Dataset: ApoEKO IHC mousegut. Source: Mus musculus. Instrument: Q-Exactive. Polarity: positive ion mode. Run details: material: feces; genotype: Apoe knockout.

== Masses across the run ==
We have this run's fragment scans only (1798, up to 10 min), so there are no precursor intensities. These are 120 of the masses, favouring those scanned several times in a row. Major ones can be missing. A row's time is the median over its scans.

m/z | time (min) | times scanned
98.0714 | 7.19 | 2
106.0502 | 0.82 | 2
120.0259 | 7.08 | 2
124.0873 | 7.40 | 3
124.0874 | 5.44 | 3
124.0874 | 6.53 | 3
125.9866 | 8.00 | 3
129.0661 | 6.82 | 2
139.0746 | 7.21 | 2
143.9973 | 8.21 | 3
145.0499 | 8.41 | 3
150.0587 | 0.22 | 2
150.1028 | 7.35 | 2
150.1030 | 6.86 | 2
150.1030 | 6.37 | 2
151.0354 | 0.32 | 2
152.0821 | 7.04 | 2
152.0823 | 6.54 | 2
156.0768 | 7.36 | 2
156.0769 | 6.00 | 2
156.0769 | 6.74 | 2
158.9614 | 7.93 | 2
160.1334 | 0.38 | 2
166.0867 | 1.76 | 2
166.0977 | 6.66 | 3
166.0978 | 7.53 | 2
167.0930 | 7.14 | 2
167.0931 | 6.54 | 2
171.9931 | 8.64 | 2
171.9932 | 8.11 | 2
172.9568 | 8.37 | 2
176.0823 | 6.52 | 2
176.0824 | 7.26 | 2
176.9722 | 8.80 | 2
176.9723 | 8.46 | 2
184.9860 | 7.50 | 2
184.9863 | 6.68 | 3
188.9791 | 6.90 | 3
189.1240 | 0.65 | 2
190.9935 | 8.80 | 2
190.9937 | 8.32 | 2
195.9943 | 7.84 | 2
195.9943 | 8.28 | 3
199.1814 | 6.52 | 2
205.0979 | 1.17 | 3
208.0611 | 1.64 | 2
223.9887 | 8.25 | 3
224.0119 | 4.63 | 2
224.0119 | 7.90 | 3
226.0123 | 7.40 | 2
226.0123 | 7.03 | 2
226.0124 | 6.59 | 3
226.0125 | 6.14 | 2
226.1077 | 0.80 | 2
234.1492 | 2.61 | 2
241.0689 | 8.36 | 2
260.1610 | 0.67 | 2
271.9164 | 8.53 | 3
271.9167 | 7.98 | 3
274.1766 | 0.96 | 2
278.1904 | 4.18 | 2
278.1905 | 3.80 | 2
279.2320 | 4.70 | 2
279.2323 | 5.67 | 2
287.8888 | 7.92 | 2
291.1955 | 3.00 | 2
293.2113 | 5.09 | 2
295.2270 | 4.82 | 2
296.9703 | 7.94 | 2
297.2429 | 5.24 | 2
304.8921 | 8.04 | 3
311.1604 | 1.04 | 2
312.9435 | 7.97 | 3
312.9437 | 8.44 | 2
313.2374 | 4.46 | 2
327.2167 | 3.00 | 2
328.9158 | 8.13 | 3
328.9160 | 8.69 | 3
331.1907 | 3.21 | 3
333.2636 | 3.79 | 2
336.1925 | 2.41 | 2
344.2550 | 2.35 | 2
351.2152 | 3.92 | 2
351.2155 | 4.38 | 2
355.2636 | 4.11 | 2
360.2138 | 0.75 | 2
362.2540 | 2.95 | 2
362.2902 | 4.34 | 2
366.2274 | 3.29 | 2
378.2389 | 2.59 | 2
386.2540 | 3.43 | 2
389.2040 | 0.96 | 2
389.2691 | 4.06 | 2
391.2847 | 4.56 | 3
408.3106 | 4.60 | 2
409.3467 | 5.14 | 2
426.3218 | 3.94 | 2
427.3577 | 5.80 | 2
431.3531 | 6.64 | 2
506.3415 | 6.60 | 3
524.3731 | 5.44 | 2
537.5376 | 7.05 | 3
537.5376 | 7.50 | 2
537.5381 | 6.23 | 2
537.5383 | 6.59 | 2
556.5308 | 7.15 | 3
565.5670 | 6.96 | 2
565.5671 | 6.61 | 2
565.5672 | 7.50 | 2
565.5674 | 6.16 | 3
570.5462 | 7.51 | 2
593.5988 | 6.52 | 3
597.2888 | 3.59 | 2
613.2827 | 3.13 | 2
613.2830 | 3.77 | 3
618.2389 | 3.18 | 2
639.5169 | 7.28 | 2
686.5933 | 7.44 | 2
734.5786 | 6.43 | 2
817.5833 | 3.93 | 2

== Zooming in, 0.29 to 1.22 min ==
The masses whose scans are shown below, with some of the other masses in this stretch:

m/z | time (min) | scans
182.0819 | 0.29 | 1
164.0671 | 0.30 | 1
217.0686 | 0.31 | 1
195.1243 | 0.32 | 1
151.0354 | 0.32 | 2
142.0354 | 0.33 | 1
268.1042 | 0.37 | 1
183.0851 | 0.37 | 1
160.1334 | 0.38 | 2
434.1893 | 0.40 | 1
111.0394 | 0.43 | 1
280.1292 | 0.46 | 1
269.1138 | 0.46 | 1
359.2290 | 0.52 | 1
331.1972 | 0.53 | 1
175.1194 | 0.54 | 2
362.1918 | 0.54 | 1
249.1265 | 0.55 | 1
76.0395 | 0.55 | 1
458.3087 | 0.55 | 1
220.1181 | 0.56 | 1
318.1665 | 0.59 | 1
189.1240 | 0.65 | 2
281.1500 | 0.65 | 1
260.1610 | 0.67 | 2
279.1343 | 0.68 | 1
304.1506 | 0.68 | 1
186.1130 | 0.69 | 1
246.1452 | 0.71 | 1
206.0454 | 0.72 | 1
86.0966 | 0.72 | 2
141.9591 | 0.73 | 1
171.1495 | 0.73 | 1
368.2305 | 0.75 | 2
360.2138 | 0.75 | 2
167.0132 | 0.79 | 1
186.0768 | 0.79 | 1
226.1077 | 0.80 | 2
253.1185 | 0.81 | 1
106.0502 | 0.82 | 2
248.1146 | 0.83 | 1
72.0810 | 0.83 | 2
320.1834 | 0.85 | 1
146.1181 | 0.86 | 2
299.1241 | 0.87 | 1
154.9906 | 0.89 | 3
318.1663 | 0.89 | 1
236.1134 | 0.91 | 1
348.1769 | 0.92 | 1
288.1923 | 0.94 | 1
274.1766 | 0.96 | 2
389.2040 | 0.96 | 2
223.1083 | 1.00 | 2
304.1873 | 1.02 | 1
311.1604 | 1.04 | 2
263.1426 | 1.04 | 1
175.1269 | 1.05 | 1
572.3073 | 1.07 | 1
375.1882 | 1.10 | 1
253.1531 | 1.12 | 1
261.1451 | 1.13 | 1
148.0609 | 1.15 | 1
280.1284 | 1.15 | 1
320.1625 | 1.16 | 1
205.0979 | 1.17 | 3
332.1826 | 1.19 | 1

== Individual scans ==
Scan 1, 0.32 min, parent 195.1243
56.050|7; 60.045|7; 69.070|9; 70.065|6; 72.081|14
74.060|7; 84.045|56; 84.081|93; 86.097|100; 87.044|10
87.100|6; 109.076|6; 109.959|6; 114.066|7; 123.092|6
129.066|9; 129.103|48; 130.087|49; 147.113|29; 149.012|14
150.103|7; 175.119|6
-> Ion formula probably C9H15N4O+. Another ion of the same compound would help confirm this. Confidence 0.81.
Assigned peaks: 56.050 C3H6N+ (loss of C6H9N3O); 60.045 C2H6NO+ (loss of C7H9N3); 69.070 C5H9+ (loss of C4H6N4O); 70.065 C4H8N+ (loss of C5H7N3O); 72.081 C4H10N+ (loss of C5H5N3O); 74.060 C3H8NO+ (loss of C6H7N3); 84.045 C4H6NO+ (loss of C5H9N3); 84.081 C5H10N+ (loss of C4H5N3O); 86.097 C5H12N+ (loss of C4H3N3O); 109.076 C6H9N2+ (loss of C3H6N2O); 114.066 C4H8N3O+ (loss of C5H7N); 123.092 C7H11N2+ (loss of C2H4N2O); 129.103 C6H13N2O+ (loss of C3H2N2); 150.103 C8H12N3+ (loss of CH3NO)

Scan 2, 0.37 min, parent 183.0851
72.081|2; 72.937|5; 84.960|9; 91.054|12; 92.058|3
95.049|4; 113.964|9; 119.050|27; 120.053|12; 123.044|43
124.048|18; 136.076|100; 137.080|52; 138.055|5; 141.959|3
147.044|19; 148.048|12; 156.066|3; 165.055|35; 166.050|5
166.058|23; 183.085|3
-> Likely Tyrosine, NC(Cc1ccc(O)cc1)C(=O)O (C9H11NO3, [M+H]+). Confidence 0.86. Likely class: Carboxylic acids and derivatives. What was isolated is the M+1 isotope of that ion.

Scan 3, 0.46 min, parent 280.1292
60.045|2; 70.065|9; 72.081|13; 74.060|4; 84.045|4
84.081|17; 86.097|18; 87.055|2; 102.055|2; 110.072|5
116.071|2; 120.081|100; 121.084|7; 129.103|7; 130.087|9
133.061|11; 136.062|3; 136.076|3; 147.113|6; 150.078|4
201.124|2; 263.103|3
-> [M+H]+ of C13H17N3O4; a weak lead is Phe-Asn, NC(=O)CC(NC(=O)C(N)Cc1ccccc1)C(=O)O or something close to it. Confidence 0.58. Likely class: Carboxylic acids and derivatives.
Assigned peaks: 70.065 C4H8N+; 72.081 C4H10N+; 84.045 C4H6NO+ (loss of C9H12N2O3); 84.081 C5H10N+ (loss of C8H8N2O4); 86.097 C5H12N+ (loss of C8H6N2O4); 110.072 C5H8N3+ (loss of C8H10O4); 120.081 C8H10N+ (loss of C5H8N2O4); 129.103 C6H13N2O+ (loss of C7H5NO3); 130.087 C6H12NO2+ (loss of C7H6N2O2); 133.061 C4H9N2O3+ (loss of C9H9NO)

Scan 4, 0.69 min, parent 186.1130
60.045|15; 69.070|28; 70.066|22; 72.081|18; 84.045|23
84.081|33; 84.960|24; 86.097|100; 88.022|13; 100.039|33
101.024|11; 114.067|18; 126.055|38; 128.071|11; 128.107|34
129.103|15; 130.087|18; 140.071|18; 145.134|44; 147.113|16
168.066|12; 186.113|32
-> Composition C9H16NO3+; not identified further. This scan alone may not settle the call. Confidence 0.91.
Assigned peaks: 60.045 C2H6NO+ (loss of C7H10O2); 69.070 C5H9+ (loss of C4H7NO3); 70.066 C4H8N+ (loss of C5H8O3); 72.081 C4H10N+ (loss of C5H6O3); 84.045 C4H6NO+ (loss of C5H10O2); 84.081 C5H10N+ (loss of C4H6O3); 86.097 C5H12N+ (loss of C4H4O3); 100.039 C4H6NO2+ (loss of C5H10O); 101.024 C4H5O3+ (loss of C5H11N); 126.055 C6H8NO2+ (loss of C3H8O); 128.071 C6H10NO2+ (loss of C3H6O); 128.107 C7H14NO+ (loss of C2H2O2); 130.087 C6H12NO2+ (loss of C3H4O); 140.071 C7H10NO2+ (loss of C2H6O); 186.113 C9H16NO3+ precursor

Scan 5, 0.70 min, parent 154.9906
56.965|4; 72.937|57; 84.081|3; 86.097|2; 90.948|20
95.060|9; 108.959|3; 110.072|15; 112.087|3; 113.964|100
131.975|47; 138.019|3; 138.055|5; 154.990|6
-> Likely inorganic or metal-containing ion. Confidence 0.80.

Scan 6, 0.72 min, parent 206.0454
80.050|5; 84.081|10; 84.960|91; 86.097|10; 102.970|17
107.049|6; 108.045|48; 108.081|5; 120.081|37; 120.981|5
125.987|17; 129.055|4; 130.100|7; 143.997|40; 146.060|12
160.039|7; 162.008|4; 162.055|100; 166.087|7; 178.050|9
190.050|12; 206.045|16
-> Reads as calcium adduct ion (CaC4H12N3O4+). Confidence 0.58.

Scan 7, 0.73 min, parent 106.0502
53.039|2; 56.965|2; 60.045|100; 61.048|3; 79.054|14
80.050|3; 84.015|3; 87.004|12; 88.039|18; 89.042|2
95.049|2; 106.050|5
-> Likely SERINE, NC(CO)C(=O)O (C3H7NO3, [M+H]+). Confidence 0.85. Likely class: Carboxylic acids and derivatives.
Structure candidates for C3H7NO3 [M+H]+, most likely first: SERINE, NC(CO)C(=O)O (0.85); something else (0.15)
Assigned peaks: 60.045 C2H6NO+ (loss of CH2O2); 88.039 C3H6NO2+ (loss of H2O); 106.050 C3H8NO3+ precursor

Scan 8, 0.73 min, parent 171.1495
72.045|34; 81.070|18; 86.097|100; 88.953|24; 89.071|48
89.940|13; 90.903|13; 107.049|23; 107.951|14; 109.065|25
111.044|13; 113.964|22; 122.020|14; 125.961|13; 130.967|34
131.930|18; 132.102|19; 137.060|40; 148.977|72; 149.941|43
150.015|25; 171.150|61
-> [M+H]+ of C9H18N2O; a weak lead is 3-Cyclohexyl-1,1-dimethylurea, CN(C)C(=O)NC1CCCCC1 or something close to it. Much of the strong signal is not assigned to this ion.

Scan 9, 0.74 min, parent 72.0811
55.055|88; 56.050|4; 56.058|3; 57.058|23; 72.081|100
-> Ion formula probably C4H10N+. Possibly formed in the source. Confidence 0.87.
Assigned peaks: 55.055 C4H7+ (loss of NH3); 56.050 C3H6N+ (loss of CH4); 72.081 C4H10N+ precursor

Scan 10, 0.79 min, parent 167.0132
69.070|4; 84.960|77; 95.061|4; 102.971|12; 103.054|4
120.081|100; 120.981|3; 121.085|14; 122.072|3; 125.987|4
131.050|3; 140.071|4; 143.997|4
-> Reads as calcium adduct ion (CaC5H7N2O2+). Confidence 0.86.

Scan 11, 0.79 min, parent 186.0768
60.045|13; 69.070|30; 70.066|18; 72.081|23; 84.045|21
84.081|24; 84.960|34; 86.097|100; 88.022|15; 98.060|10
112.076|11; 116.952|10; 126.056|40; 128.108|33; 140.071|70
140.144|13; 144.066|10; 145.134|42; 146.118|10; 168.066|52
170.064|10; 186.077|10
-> Ion C8H12NO4+, likely [M+H]+ of C8H11NO4; structure open. Confidence 0.84.
Assigned peaks: 60.045 C2H6NO+ (loss of C6H6O3); 69.070 C5H9+ (loss of C3H3NO4); 70.066 C4H8N+ (loss of C4H4O4); 72.081 C4H10N+ (loss of C4H2O4); 84.045 C4H6NO+ (loss of C4H6O3); 84.081 C5H10N+ (loss of C3H2O4); 86.097 C5H12N+ (loss of C3O4); 98.060 C5H8NO+ (loss of C3H4O3); 112.076 C6H10NO+ (loss of C2H2O3); 126.056 C6H8NO2+ (loss of C2H4O2); 140.071 C7H10NO2+ (loss of CH2O2); 144.066 C6H10NO3+ (loss of C2H2O); 168.066 C8H10NO3+ (loss of H2O); 186.077 C8H12NO4+ precursor

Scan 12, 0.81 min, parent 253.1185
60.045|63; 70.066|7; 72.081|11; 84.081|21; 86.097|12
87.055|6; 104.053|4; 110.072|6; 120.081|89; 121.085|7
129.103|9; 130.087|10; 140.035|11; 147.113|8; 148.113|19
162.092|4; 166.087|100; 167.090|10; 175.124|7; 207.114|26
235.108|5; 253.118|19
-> Neutral formula C12H16N2O4 ([M+H]+); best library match Ser-phe, SMILES NC(CO)C(=O)NC(Cc1ccccc1)C(=O)O. No standard was run, so an isomer is possible. Belongs to Carboxylic acids and derivatives.
Assigned peaks: 60.045 C2H6NO+ (loss of C10H11NO3); 70.066 C4H8N+ (loss of C8H9NO4); 72.081 C4H10N+ (loss of C8H7NO4); 84.081 C5H10N+ (loss of C7H7NO4); 86.097 C5H12N+ (loss of C7H5NO4); 87.055 C3H7N2O+ (loss of C9H10O3); 120.081 C8H10N+ phenylalanine immonium; 129.103 C6H13N2O+ (loss of C6H4O3); 130.087 C6H12NO2+ (loss of C6H5NO2); 162.092 C10H12NO+ (loss of C2H5NO3); 166.087 C9H12NO2+ (*NC(Cc1ccccc1)C(=O)O); 207.114 C11H15N2O2+ (loss of CH2O2); 235.108 C12H15N2O3+ (loss of H2O); 253.118 C12H17N2O4+ precursor

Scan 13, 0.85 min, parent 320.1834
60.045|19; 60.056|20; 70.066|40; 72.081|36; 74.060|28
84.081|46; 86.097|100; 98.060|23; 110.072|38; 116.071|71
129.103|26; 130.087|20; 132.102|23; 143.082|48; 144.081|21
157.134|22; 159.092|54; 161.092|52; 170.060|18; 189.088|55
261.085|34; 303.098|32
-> Ion C13H26N3O6+, likely [M+H]+ of C13H25N3O6; structure open. Confidence 0.96. Likely class: Carboxylic acids and derivatives.
Structure candidates for C13H25N3O6 [M+H]+, most likely first: Ser-Thr-Ile, CCC(C)C(NC(=O)C(NC(=O)C(N)CO)C(C)O)C(=O)O (0.11); Ser-Thr-Leu, CC(C)CC(NC(=O)C(NC(=O)C(N)CO)C(C)O)C(=O)O (0.09); something else (0.80)
Assigned peaks: 60.045 C2H6NO+; 70.066 C4H8N+; 72.081 C4H10N+; 74.060 C3H8NO+; 84.081 C5H10N+; 86.097 C5H12N+; 98.060 C5H8NO+; 110.072 C5H8N3+; 116.071 C5H10NO2+; 129.103 C6H13N2O+ (loss of C7H13NO5); 130.087 C6H12NO2+ (loss of C7H14N2O4); 132.102 C6H14NO2+ (loss of C7H12N2O4); 143.082 C6H11N2O2+ (loss of C7H15NO4); 144.081 C10H10N+; 157.134 C8H17N2O+ (loss of C5H9NO5); 159.092 C10H11N2+; 161.092 C6H13N2O3+ (loss of C7H13NO3); 170.060 C11H8NO+; 189.088 C7H13N2O4+ (loss of C6H13NO2)

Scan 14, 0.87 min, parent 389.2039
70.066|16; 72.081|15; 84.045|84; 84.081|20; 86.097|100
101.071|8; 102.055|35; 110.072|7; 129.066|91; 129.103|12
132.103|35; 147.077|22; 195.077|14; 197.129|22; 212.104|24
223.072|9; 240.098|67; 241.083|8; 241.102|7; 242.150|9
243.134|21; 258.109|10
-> Ion C16H29N4O7+, likely [M+H]+ of C16H28N4O7; structure open. Confidence 0.96.
Structure candidates for C16H28N4O7 [M+H]+, most likely first: Gln-Glu-Ile, CCC(C)C(NC(=O)C(CCC(=O)O)NC(=O)C(N)CCC(N)=O)C(=O)O (0.06); Glu-Gln-Ile, CCC(C)C(NC(=O)C(CCC(N)=O)NC(=O)C(N)CCC(=O)O)C(=O)O (0.04); something else (0.90)
Assigned peaks: 70.066 C4H8N+; 72.081 C4H10N+; 84.045 C4H6NO+; 84.081 C5H10N+; 86.097 C5H12N+; 101.071 C4H9N2O+; 102.055 C4H8NO2+; 110.072 C5H8N3+; 129.066 C5H9N2O2+; 129.103 C6H13N2O+; 132.103 C6H14NO2+; 147.077 C5H11N2O3+; 195.077 C9H11N2O3+ (loss of C7H18N2O4); 197.129 C10H17N2O2+ (loss of C6H12N2O5); 212.104 C9H14N3O3+ (loss of C7H15NO4); 240.098 C10H14N3O4+ (loss of C6H15NO3); 241.083 C10H13N2O5+ (loss of C6H16N2O2); 242.150 C11H20N3O3+ (loss of C5H9NO4); 243.134 C11H19N2O4+ (loss of C5H10N2O3); 258.109 C10H16N3O5+ (loss of C6H13NO2)

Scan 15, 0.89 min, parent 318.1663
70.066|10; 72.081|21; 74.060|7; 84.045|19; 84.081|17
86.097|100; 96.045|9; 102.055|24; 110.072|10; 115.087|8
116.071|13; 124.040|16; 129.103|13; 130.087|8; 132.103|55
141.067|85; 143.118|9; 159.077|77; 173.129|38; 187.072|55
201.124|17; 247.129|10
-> Ion C13H24N3O6+, likely [M+H]+ of C13H23N3O6; structure open. Confidence 0.99.
Assigned peaks: 70.066 C4H8N+; 72.081 C4H10N+; 74.060 C3H8NO+; 84.045 C4H6NO+; 84.081 C5H10N+; 86.097 C5H12N+; 96.045 C5H6NO+; 102.055 C4H8NO2+; 110.072 C5H8N3+; 115.087 C5H11N2O+; 116.071 C5H10NO2+; 124.040 C6H6NO2+ (loss of C7H18N2O4); 129.103 C6H13N2O+ (loss of C7H11NO5); 130.087 C6H12NO2+ (loss of C7H12N2O4); 132.103 C6H14NO2+ (loss of C7H10N2O4); 141.067 C6H9N2O2+ (loss of C7H15NO4); 143.118 C7H15N2O+ (loss of C6H9NO5); 159.077 C6H11N2O3+ (loss of C7H13NO3); 173.129 C8H17N2O2+ (loss of C5H7NO4); 187.072 C7H11N2O4+ (loss of C6H13NO2); 201.124 C9H17N2O3+ (loss of C4H7NO3); 247.129 C10H19N2O5+ (loss of C3H5NO)

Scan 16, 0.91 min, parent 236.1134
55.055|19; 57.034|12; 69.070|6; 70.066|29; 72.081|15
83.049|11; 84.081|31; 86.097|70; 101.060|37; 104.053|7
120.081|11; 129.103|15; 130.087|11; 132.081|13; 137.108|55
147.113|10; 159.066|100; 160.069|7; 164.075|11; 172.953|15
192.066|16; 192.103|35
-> Composition C9H18NO6+; not identified further. Confidence 0.92.
Assigned peaks: 55.055 C4H7+ (loss of C5H11NO6); 57.034 C3H5O+ (loss of C6H13NO5); 69.070 C5H9+ (loss of C4H9NO6); 83.049 C5H7O+ (loss of C4H11NO5); 101.060 C5H9O2+ (loss of C4H9NO4); 159.066 C7H11O4+ (loss of C2H7NO2)

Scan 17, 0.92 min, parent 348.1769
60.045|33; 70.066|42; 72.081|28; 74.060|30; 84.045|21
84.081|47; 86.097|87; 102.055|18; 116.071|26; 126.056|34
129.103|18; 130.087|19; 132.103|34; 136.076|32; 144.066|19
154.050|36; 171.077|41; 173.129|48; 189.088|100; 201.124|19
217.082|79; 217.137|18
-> Ion C14H26N3O7+, likely [M+H]+ of C14H25N3O7; structure open. Confidence 0.99.
Assigned peaks: 60.045 C2H6NO+; 70.066 C4H8N+; 72.081 C4H10N+; 74.060 C3H8NO+; 84.045 C4H6NO+; 84.081 C5H10N+; 86.097 C5H12N+; 102.055 C4H8NO2+; 116.071 C5H10NO2+; 126.056 C6H8NO2+; 129.103 C6H13N2O+; 130.087 C6H12NO2+; 132.103 C6H14NO2+; 136.076 C8H10NO+; 144.066 C6H10NO3+; 154.050 C7H8NO3+ (loss of C7H18N2O4); 171.077 C7H11N2O3+ (loss of C7H15NO4); 173.129 C8H17N2O2+ (loss of C6H9NO5); 189.088 C7H13N2O4+ (loss of C7H13NO3); 201.124 C9H17N2O3+ (loss of C5H9NO4); 217.082 C8H13N2O5+ (loss of C6H13NO2)

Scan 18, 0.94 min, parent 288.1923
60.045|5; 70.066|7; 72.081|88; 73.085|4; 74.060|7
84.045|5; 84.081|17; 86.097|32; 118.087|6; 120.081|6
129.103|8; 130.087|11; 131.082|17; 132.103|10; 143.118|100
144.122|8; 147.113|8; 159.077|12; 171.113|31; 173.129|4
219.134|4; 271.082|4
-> Ion C13H26N3O4+, likely [M+H]+ of C13H25N3O4; structure open. Confidence 0.99.
Structure candidates for C13H25N3O4 [M+H]+, most likely first: Ala-Val-Val, CC(N)C(=O)NC(C(=O)NC(C(=O)O)C(C)C)C(C)C (0.35); Val-Ala-Val, CC(NC(=O)C(N)C(C)C)C(=O)NC(C(=O)O)C(C)C (0.04); something else (0.61)
Assigned peaks: 60.045 C2H6NO+; 70.066 C4H8N+; 72.081 C4H10N+; 74.060 C3H8NO+; 84.045 C4H6NO+; 84.081 C5H10N+; 86.097 C5H12N+; 118.087 C5H12NO2+ (loss of C8H14N2O2); 120.081 C8H10N+; 129.103 C6H13N2O+ (loss of C7H13NO3); 130.087 C6H12NO2+ (loss of C7H14N2O2); 131.082 C5H11N2O2+ (loss of C8H15NO2); 132.103 C6H14NO2+ (loss of C7H12N2O2); 143.118 C7H15N2O+ (loss of C6H11NO3); 147.113 C6H15N2O2+ (loss of C7H11NO2); 159.077 C6H11N2O3+ (loss of C7H15NO); 171.113 C8H15N2O2+ (loss of C5H11NO2); 173.129 C8H17N2O2+ (loss of C5H9NO2); 219.134 C9H19N2O4+ (loss of C4H7N)

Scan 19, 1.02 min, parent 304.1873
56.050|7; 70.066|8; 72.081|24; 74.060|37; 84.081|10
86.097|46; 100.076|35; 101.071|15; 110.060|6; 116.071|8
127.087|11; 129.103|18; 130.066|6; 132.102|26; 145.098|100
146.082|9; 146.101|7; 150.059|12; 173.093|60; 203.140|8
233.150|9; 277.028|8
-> Ion C13H26N3O5+, likely [M+H]+ of C13H25N3O5; structure open. Confidence 0.99.
Structure candidates for C13H25N3O5 [M+H]+, most likely first: Thr-Ala-Ile, CCC(C)C(NC(=O)C(C)NC(=O)C(N)C(C)O)C(=O)O (0.09); Thr-Ala-Leu, CC(C)CC(NC(=O)C(C)NC(=O)C(N)C(C)O)C(=O)O (0.05); Ala-Thr-Ile, CCC(C)C(NC(=O)C(NC(=O)C(C)N)C(C)O)C(=O)O (0.03); something else (0.83)
Assigned peaks: 56.050 C3H6N+; 70.066 C4H8N+; 72.081 C4H10N+; 74.060 C3H8NO+; 84.081 C5H10N+; 86.097 C5H12N+; 100.076 C5H10NO+; 101.071 C4H9N2O+; 110.060 C6H8NO+ (loss of C7H18N2O4); 116.071 C5H10NO2+ (loss of C8H16N2O3); 127.087 C6H11N2O+ (loss of C7H15NO4); 129.103 C6H13N2O+ (loss of C7H13NO4); 130.066 C9H8N+; 132.102 C6H14NO2+ (loss of C7H12N2O3); 145.098 C6H13N2O2+ (loss of C7H13NO3); 146.082 C6H12NO3+ (loss of C7H14N2O2); 173.093 C7H13N2O3+ (loss of C6H13NO2); 203.140 C9H19N2O3+ (loss of C4H7NO2); 233.150 C10H21N2O4+ (loss of C3H5NO)

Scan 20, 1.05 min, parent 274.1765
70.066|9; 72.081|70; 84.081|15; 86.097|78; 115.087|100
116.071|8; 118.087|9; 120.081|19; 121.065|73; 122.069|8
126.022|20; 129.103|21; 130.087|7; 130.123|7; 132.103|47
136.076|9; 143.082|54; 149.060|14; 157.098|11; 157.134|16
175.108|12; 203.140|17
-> Ion C12H24N3O4+, likely [M+H]+ of C12H23N3O4; structure open. Confidence 0.99.
Assigned peaks: 70.066 C4H8N+; 72.081 C4H10N+; 84.081 C5H10N+ (loss of C7H14N2O4); 86.097 C5H12N+ (loss of C7H12N2O4); 115.087 C5H11N2O+ (loss of C7H13NO3); 116.071 C5H10NO2+ (loss of C7H14N2O2); 118.087 C5H12NO2+ (loss of C7H12N2O2); 120.081 C8H10N+; 121.065 C8H9O+; 129.103 C6H13N2O+ (loss of C6H11NO3); 130.087 C6H12NO2+ (loss of C6H12N2O2); 130.123 C7H16NO+ (loss of C5H8N2O3); 132.103 C6H14NO2+ (loss of C6H10N2O2); 136.076 C8H10NO+; 143.082 C6H11N2O2+ (loss of C6H13NO2); 149.060 C9H9O2+; 157.098 C7H13N2O2+ (loss of C5H11NO2); 157.134 C8H17N2O+ (loss of C4H7NO3); 175.108 C7H15N2O3+ (loss of C5H9NO); 203.140 C9H19N2O3+ (loss of C3H5NO)

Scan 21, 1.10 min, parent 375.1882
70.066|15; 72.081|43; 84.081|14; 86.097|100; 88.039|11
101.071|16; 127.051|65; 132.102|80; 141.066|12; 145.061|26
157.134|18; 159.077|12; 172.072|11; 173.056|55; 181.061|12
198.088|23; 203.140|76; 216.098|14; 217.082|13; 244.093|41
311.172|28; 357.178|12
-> Ion C15H27N4O7+, likely [M+H]+ of C15H26N4O7; structure open. Confidence 1.00.
Assigned peaks: 70.066 C4H8N+; 72.081 C4H10N+; 84.081 C5H10N+; 86.097 C5H12N+; 88.039 C3H6NO2+; 101.071 C4H9N2O+; 127.051 C5H7N2O2+; 132.102 C6H14NO2+; 141.066 C6H9N2O2+; 145.061 C5H9N2O3+; 157.134 C8H17N2O+; 159.077 C6H11N2O3+; 172.072 C6H10N3O3+; 173.056 C6H9N2O4+; 181.061 C8H9N2O3+ (loss of C7H18N2O4); 198.088 C8H12N3O3+ (loss of C7H15NO4); 203.140 C9H19N2O3+ (loss of C6H8N2O4); 216.098 C8H14N3O4+ (loss of C7H13NO3); 217.082 C8H13N2O5+ (loss of C7H14N2O2); 244.093 C9H14N3O5+ (loss of C6H13NO2); 311.172 C14H23N4O4+ (loss of CH2O2 + H2O); 357.178 C15H25N4O6+ (loss of H2O)

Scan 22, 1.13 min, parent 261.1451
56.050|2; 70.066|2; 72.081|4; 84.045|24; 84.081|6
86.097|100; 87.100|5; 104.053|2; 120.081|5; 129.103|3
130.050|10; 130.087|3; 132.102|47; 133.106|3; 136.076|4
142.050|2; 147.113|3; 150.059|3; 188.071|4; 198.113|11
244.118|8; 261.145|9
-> gamma-Glutamylleucine, C11H20N2O5, [M+H]+, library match (level 2). SMILES CC(C)CC(N=C(O)CCC(N)C(=O)O)C(=O)O Regioisomers cannot be ruled out by MS2. (Organic acids and derivatives > Carboxylic acids and derivatives).
Assigned peaks: 56.050 C3H6N+; 84.045 C4H6NO+ (loss of C7H15NO4); 86.097 C5H12N+ (loss of C6H9NO5); 130.050 C5H8NO3+ (loss of C6H13NO2); 132.102 C6H14NO2+ (loss of C5H7NO3); 142.050 C6H8NO3+ (loss of C5H13NO2); 198.113 C10H16NO3+ (loss of CH5NO2); 244.118 C11H18NO5+ (loss of NH3); 261.145 C11H21N2O5+ precursor

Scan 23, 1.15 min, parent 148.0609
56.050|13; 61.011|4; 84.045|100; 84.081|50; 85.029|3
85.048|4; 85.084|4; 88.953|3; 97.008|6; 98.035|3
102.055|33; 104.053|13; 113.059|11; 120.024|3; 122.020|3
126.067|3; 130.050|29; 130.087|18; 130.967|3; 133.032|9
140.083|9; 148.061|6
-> [M+H]+ of C5H9NO4: glutamic acid, NC(CCC(=O)O)C(=O)O. Confidence 0.97. Likely class: Carboxylic acids and derivatives.
Structure candidates for C5H9NO4 [M+H]+, most likely first: glutamic acid, NC(CCC(=O)O)C(=O)O (0.97); something else (0.03)
Assigned peaks: 56.050 C3H6N+ (loss of C2H4O4); 84.045 C4H6NO+ (loss of CH2O2 + H2O); 102.055 C4H8NO2+ (loss of CH2O2); 130.050 C5H8NO3+ (loss of H2O); 148.061 C5H10NO4+ precursor

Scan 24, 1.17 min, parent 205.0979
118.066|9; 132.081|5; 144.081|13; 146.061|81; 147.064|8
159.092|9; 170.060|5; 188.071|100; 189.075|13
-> [M+H]+ of Tryptophan (C11H12N2O2); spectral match. NC(Cc1c[nH]c2ccccc12)C(=O)O Ambiguous: O=C(O)CNCc1c[nH]c2ccccc12 fits too. (Indoles and derivatives).
Assigned peaks: 118.066 C8H8N+ (loss of C3H5NO2); 132.081 C9H10N+ (loss of C2H3NO2); 144.081 C10H10N+ (loss of CH3NO2); 146.061 C9H8NO+ (loss of C2H5NO); 159.092 C10H11N2+ (loss of CH2O2); 170.060 C11H8NO+ (loss of H2O + NH3); 188.071 C11H10NO2+ (loss of NH3)

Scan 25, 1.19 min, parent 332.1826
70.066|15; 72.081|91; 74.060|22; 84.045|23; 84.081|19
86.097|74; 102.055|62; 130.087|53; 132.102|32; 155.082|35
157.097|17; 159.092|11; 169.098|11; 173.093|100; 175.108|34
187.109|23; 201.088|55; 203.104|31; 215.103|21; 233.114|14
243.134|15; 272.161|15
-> Ion C14H26N3O6+, likely [M+H]+ of C14H25N3O6; structure open. Confidence 0.98.
Assigned peaks: 70.066 C4H8N+; 72.081 C4H10N+; 74.060 C3H8NO+; 84.045 C4H6NO+; 84.081 C5H10N+; 86.097 C5H12N+; 102.055 C4H8NO2+; 130.087 C6H12NO2+; 132.102 C6H14NO2+; 155.082 C7H11N2O2+ (loss of C7H15NO4); 157.097 C7H13N2O2+ (loss of C7H13NO4); 159.092 C10H11N2+; 169.098 C8H13N2O2+ (loss of C6H13NO4); 173.093 C7H13N2O3+ (loss of C7H13NO3); 175.108 C7H15N2O3+ (loss of C7H11NO3); 187.109 C8H15N2O3+ (loss of C6H11NO3); 201.088 C8H13N2O4+ (loss of C6H13NO2); 203.104 C8H15N2O4+ (loss of C6H11NO2); 215.103 C9H15N2O4+ (loss of C5H11NO2); 233.114 C9H17N2O5+ (loss of C5H9NO); 243.134 C11H19N2O4+ (loss of C3H7NO2); 272.161 C12H22N3O4+ (loss of C2H4O2)

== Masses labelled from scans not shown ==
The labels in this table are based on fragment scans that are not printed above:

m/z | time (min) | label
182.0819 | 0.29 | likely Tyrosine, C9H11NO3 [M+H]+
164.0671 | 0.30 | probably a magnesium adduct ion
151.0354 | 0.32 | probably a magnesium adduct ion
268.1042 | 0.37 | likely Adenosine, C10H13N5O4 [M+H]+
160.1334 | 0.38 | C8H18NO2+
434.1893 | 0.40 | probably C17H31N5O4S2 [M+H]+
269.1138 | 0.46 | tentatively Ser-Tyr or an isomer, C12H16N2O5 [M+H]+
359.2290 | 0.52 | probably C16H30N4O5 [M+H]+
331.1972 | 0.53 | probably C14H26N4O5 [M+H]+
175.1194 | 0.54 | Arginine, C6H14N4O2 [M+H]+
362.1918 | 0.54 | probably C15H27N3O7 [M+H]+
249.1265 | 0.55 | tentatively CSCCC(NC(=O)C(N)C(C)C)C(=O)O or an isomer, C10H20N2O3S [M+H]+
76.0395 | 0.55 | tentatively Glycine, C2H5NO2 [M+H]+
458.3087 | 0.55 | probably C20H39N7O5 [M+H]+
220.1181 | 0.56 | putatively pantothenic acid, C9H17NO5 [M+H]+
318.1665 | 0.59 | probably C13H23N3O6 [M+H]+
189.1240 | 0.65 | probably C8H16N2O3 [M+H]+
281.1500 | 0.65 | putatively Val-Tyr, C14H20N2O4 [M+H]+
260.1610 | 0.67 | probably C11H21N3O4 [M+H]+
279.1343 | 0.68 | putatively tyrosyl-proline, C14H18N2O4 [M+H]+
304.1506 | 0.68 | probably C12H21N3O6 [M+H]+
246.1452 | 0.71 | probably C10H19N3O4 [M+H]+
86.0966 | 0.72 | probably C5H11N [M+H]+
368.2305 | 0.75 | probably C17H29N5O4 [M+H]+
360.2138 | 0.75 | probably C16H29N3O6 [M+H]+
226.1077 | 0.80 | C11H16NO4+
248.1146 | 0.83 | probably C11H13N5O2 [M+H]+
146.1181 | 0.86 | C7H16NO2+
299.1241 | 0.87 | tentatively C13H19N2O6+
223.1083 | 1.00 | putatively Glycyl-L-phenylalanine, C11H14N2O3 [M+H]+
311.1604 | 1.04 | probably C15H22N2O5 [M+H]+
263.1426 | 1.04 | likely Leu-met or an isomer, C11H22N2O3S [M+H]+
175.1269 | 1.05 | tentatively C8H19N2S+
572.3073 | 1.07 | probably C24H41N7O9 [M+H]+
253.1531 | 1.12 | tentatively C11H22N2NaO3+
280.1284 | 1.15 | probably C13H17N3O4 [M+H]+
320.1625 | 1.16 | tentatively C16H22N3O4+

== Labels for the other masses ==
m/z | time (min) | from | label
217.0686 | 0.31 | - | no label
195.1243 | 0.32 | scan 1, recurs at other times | tentatively C9H15N4O+ (perhaps background, or a peak's tail)
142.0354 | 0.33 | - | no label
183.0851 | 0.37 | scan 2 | perhaps an isotope peak of C9H12NO3+
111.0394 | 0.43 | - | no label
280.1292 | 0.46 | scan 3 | tentatively Phe-Asn or an isomer, C13H17N3O4 [M+H]+
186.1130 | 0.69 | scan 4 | probably C9H16NO3+
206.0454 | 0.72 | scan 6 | probably a calcium adduct ion
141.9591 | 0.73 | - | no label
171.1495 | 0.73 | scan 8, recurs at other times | tentatively 3-Cyclohexyl-1,1-dimethylurea or an isomer, C9H18N2O [M+H]+ (the spectrum may be mixed) (perhaps background, or a peak's tail)
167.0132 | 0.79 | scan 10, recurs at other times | probably a calcium adduct ion (perhaps background, or a peak's tail)
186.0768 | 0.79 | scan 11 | probably C8H11NO4 [M+H]+
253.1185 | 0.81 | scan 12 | putatively Ser-phe, C12H16N2O4 [M+H]+
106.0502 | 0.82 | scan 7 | likely SERINE, C3H7NO3 [M+H]+
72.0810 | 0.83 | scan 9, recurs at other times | tentatively C4H10N+ (perhaps background, or a peak's tail)
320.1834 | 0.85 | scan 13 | probably C13H25N3O6 [M+H]+
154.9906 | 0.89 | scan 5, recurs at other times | probably an inorganic or metal-containing ion (perhaps background, or a peak's tail)
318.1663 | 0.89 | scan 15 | probably C13H23N3O6 [M+H]+
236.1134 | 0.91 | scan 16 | C9H18NO6+
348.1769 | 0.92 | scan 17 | probably C14H25N3O7 [M+H]+
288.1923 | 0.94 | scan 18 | probably C13H25N3O4 [M+H]+
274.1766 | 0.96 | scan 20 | probably C12H23N3O4 [M+H]+
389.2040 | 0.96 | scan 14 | probably C16H28N4O7 [M+H]+
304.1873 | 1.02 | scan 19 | probably C13H25N3O5 [M+H]+
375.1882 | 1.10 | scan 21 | probably C15H26N4O7 [M+H]+
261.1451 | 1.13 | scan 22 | putatively gamma-Glutamylleucine or an isomer, C11H20N2O5 [M+H]+
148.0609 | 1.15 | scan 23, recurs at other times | glutamic acid, C5H9NO4 [M+H]+ (perhaps background, or a peak's tail)
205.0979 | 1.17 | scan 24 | putatively Tryptophan or an isomer, C11H12N2O2 [M+H]+
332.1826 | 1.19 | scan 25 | probably C14H25N3O6 [M+H]+